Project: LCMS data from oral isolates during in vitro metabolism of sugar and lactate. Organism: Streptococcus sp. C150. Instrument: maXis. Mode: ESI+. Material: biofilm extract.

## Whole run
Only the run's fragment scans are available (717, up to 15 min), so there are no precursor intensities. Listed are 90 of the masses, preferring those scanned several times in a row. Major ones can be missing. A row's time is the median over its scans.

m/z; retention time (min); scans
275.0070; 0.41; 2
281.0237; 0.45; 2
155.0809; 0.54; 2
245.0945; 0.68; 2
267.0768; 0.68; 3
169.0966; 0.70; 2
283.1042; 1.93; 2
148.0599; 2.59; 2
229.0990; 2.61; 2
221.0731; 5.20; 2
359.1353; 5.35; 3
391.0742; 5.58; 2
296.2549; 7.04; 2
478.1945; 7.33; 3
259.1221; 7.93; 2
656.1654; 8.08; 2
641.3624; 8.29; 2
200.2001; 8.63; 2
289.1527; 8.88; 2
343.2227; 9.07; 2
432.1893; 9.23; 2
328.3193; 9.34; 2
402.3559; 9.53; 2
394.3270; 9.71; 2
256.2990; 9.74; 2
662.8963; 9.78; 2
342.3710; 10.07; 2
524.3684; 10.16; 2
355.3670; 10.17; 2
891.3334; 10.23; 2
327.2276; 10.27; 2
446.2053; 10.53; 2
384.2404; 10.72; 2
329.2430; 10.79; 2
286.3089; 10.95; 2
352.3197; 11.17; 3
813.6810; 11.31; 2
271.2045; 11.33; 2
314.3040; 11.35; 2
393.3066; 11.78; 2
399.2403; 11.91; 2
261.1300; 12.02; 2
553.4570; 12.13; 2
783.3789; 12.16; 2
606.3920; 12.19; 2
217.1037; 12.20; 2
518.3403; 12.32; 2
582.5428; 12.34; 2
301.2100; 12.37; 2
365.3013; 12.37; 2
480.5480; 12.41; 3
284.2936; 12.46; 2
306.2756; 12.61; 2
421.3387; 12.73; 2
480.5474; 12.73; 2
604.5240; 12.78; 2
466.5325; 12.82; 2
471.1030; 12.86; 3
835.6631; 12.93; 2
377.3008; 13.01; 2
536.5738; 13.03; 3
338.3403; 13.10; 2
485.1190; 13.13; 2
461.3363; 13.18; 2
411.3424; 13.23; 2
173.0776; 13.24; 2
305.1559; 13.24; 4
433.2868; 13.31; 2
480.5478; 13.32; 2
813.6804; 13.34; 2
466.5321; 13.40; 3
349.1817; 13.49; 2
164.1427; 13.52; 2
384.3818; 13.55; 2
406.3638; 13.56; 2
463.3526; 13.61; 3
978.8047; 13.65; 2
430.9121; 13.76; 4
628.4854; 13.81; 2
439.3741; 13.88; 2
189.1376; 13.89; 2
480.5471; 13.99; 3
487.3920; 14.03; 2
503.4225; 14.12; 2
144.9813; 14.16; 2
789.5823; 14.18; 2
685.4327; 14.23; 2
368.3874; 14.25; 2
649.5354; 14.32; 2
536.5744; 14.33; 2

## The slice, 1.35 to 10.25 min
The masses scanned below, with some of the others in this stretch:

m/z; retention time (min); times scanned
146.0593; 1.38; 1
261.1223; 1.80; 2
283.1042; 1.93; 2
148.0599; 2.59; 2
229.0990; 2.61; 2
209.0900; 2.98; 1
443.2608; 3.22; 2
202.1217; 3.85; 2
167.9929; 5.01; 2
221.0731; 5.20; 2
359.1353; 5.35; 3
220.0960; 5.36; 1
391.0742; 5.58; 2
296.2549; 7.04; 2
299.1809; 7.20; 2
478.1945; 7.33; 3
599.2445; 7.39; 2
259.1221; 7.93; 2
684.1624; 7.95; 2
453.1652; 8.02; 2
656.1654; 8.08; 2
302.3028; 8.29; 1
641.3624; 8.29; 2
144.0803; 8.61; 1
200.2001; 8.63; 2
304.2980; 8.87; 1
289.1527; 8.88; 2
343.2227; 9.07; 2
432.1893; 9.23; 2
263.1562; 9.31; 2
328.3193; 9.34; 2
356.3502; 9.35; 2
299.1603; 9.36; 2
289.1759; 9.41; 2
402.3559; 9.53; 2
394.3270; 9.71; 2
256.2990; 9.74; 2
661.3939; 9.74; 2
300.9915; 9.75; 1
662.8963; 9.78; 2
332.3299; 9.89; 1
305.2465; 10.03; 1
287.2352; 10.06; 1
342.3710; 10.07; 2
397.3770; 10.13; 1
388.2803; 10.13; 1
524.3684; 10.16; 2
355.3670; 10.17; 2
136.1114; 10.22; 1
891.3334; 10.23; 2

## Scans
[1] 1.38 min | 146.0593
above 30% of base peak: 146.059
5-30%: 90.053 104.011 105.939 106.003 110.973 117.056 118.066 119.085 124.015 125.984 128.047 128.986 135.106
Composition C9H8NO+; not identified further. This scan alone may not settle the call.

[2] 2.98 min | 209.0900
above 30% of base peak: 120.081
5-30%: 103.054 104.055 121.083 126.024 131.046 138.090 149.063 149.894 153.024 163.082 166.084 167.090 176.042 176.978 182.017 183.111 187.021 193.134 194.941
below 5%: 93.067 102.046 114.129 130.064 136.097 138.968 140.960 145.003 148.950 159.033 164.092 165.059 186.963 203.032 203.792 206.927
Neutral losses: HNCO to 166.084, CH2O2 to 163.082.

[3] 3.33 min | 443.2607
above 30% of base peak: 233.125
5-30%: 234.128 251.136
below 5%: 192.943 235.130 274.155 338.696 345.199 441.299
Composition C22H36N4NaO4+; not identified further. Confidence 0.97.

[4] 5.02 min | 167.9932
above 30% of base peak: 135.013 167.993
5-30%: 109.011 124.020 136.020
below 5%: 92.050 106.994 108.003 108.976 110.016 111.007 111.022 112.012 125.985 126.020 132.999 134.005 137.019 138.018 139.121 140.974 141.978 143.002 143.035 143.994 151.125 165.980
C7H5NS2, [M+H]+: 2-Mercaptobenzothiazole or an isomer (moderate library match). S=c1[nH]c2ccccc2s1.
Fragment ions:
- 92.050 C6H6N+ loss of CS2
- 109.011 C6H5S+ loss of CHNS
- 124.020 C6H6NS+ loss of CS
- 136.020 C7H6NS+ loss of S
- 167.993 precursor

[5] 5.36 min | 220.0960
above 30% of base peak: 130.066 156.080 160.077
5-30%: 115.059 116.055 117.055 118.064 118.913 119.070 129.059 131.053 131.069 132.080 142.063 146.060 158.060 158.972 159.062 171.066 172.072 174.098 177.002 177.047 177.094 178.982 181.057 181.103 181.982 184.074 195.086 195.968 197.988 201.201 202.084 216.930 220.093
Ion formula probably C12H14NO3+. Confidence 0.84.
Fragment ions:
- 117.055 C5H9O3+ loss of C7H5N
- 118.064 C8H8N+ loss of C4H6O3
- 130.066 C9H8N+ loss of C3H6O3
- 132.080 C9H10N+ loss of C3H4O3
- 142.063 C10H8N+ loss of C2H6O3
- 146.060 C9H8NO+ loss of C3H6O2
- 156.080 C11H10N+ loss of CH2O2 + H2O
- 158.060 C10H8NO+ loss of C2H6O2
- 160.077 C10H10NO+ loss of C2H4O2
- 202.084 C12H12NO2+ loss of H2O

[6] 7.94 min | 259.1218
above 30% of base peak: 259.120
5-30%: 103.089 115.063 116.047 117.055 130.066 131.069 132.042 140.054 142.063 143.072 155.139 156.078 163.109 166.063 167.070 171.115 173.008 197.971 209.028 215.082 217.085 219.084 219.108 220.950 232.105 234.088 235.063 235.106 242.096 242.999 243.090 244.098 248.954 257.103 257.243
The ion at 130.066 would be the monomer if this is a proton-bound dimer. Formula candidates: C10H19N4O2S+ 0.14. Neutral losses: NH3 to 242.096.

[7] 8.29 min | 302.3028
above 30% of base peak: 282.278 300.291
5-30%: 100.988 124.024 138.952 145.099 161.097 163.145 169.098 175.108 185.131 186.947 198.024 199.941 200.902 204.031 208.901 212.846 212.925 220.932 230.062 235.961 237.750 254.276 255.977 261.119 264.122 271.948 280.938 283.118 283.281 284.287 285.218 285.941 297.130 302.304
Ion formula probably C18H40NO2+. This scan alone may not settle the call.

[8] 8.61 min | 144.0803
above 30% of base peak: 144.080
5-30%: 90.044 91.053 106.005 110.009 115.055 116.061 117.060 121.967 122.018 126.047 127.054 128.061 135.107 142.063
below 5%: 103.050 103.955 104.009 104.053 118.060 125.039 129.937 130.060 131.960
Composition C10H10N+; not identified further.

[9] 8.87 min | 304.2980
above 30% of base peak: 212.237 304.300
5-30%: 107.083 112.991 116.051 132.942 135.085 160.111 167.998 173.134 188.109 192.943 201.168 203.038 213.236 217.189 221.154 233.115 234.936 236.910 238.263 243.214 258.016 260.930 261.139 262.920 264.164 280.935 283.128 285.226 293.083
Ion formula probably C21H38N+. This scan alone may not settle the call. Much of the strong signal is not assigned to this ion.

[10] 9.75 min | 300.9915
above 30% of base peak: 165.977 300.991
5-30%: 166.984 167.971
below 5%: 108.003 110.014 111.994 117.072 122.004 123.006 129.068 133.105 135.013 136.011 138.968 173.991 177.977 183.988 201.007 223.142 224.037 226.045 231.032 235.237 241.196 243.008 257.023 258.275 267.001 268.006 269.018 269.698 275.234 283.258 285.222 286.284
C14H9N2S3+; most likely C14H8N2S3 as [M+H]+. No structure assigned. Confidence 0.94. Likely class: Benzothiazoles.
Ranked candidates for C14H8N2S3 [M+H]+:
- 2-(1,3-benzothiazol-2-ylsulfanyl)-1,3-benzothiazole, c1ccc2sc(Sc3nc4ccccc4s3)nc2c1: 0.33
- 2-[(2-cyanophenyl)trisulfanyl]benzonitrile, N#Cc1ccccc1SSSc1ccccc1C#N: 0.06
- something else: 0.61
Fragment ions:
- 122.004 C6H4NS+ loss of C8H5NS2
- 165.977 C7H4NS2+ loss of C7H5NS
- 300.991 precursor

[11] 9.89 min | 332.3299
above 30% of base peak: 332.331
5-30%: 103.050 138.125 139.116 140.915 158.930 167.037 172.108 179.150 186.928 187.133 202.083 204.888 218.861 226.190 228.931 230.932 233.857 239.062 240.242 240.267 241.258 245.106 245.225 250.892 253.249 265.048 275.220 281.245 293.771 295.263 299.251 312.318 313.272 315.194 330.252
Ion formula probably C23H42N+. This scan alone may not settle the call. Much of the strong signal is not assigned to this ion.

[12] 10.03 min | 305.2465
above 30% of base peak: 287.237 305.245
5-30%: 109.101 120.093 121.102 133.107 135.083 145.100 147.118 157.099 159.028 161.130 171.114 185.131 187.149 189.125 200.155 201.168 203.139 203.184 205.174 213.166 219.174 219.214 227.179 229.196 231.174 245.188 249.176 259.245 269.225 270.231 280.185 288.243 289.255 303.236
C20H33O2+; most likely C20H32O2 as [M+H]+. No structure assigned. Confidence 0.85.
Ranked candidates for C20H32O2 [M+H]+:
- mestanolone, CC12CCC(=O)CC1CCC1C2CCC2(C)C1CCC2(C)O: 0.29
- CC1=CCC(C(C)C)C2C1C1CC3(C)CCCC(C)(O3)C2O1: 0.04
- cladiellin (cladiella-6Z,11(17)-dien-3-ol), C=C1CCC(C(C)C)C2C1C1CC(C)=CCCC(C)(O)C2O1: 0.04
- CC(=CC=CC(C)(C)O)C1CCC2(C)CC3OC3(C)CCC12: 0.04
- something else: 0.59
Fragment ions:
- 109.101 C8H13+ loss of C12H20O2
- 121.102 C9H13+ loss of C11H20O2
- 145.100 C11H13+ loss of C9H20O2
- 147.118 C11H15+ loss of C9H18O2
- 157.099 C12H13+
- 187.149 C14H19+ loss of C6H14O2
- 189.125 C13H17O+ loss of C7H16O
- 219.174 C15H23O+ loss of C5H10O
- 227.179 C17H23+
- 229.196 C17H25+ loss of C3H8O2
- 231.174 C16H23O+ loss of C4H10O
- 245.188 C17H25O+ loss of C3H8O
- 269.225 C20H29+ loss of 2 H2O
- 287.237 C20H31O+ loss of H2O
- 305.245 precursor

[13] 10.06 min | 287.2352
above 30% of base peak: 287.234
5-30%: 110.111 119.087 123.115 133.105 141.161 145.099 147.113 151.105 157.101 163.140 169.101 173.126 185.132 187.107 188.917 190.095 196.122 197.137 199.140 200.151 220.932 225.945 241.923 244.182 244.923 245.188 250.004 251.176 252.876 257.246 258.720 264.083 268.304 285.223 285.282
Ion formula probably C20H31O+. This scan alone may not settle the call. Much of the strong signal is not assigned to this ion.

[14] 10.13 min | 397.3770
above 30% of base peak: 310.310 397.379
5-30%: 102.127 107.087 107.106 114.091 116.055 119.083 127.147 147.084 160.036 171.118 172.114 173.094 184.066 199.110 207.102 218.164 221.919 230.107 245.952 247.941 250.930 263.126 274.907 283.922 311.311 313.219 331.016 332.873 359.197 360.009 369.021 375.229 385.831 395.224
Ion formula probably C24H49N2O2+. This scan alone may not settle the call.

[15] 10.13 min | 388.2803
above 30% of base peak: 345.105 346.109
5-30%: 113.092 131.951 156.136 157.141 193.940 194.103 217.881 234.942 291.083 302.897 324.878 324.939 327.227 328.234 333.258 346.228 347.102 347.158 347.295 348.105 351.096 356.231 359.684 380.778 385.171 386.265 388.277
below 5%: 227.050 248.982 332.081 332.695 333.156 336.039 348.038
Ion formula probably C22H39NNaO3+. Another ion of the same compound would help confirm this. Much of the strong signal is not assigned to this ion.

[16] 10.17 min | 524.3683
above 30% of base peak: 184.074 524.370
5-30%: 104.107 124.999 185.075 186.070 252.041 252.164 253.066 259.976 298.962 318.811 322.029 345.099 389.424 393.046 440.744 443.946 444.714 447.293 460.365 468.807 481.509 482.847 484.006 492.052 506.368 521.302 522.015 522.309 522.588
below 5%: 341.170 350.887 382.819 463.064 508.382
Composition C26H55NO7P+; not identified further. This scan alone may not settle the call. Confidence 0.97.
Fragment ions:
- 104.107 C5H14NO+
- 124.999 C2H6O4P+
- 341.170 C14H30O7P+ loss of C12H25N
- 524.370 precursor

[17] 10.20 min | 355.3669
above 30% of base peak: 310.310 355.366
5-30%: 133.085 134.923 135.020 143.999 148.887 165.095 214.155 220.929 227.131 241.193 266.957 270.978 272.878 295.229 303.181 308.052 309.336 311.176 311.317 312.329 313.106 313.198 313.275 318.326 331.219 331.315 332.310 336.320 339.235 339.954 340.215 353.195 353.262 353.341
Ion formula probably C22H47N2O+. This scan alone may not settle the call.

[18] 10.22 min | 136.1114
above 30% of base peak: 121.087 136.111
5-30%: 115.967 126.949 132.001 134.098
Ion formula probably C9H14N+.

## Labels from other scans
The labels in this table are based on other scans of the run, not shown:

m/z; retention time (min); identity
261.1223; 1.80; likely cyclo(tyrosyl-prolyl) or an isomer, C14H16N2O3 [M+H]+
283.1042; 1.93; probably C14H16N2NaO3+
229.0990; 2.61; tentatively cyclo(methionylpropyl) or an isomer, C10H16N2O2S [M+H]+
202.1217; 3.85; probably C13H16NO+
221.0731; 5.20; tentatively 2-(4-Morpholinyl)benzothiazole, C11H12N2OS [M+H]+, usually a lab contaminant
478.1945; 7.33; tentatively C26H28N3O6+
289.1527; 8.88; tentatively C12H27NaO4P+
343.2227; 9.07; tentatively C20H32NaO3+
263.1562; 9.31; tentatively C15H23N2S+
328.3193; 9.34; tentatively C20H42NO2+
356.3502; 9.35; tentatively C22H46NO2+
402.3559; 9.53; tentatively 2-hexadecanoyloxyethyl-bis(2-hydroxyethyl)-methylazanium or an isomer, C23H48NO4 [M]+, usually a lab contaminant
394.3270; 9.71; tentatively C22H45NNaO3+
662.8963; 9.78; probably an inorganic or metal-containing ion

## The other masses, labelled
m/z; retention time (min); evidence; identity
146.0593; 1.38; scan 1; probably C9H8NO+
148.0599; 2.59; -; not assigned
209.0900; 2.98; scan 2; not assigned
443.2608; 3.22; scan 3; C22H36N4NaO4+
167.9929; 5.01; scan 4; tentatively 2-Mercaptobenzothiazole or an isomer, C7H5NS2 [M+H]+, usually a lab contaminant
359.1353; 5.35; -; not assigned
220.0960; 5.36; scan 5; tentatively C12H14NO3+
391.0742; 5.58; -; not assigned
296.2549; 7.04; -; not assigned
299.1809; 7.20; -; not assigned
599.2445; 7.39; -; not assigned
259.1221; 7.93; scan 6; not assigned
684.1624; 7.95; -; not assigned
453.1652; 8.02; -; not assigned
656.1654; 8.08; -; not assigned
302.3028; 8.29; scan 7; tentatively C18H40NO2+
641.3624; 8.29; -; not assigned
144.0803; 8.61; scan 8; probably C10H10N+
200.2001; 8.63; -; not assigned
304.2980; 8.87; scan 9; tentatively C21H38N+ (the spectrum may be mixed)
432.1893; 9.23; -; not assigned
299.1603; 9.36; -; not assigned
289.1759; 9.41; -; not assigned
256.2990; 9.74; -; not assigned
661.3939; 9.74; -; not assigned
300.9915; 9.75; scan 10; probably C14H8N2S3 [M+H]+
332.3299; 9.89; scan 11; tentatively C23H42N+ (the spectrum may be mixed)
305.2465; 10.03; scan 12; probably C20H32O2 [M+H]+
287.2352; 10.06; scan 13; tentatively C20H31O+ (the spectrum may be mixed)
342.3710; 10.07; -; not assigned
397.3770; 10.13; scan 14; tentatively C24H49N2O2+
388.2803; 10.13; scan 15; tentatively C22H39NNaO3+ (the spectrum may be mixed)
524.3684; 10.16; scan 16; probably C26H55NO7P+
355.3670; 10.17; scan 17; tentatively C22H47N2O+
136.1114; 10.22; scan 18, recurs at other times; tentatively C9H14N+ (perhaps background, or a peak's tail)
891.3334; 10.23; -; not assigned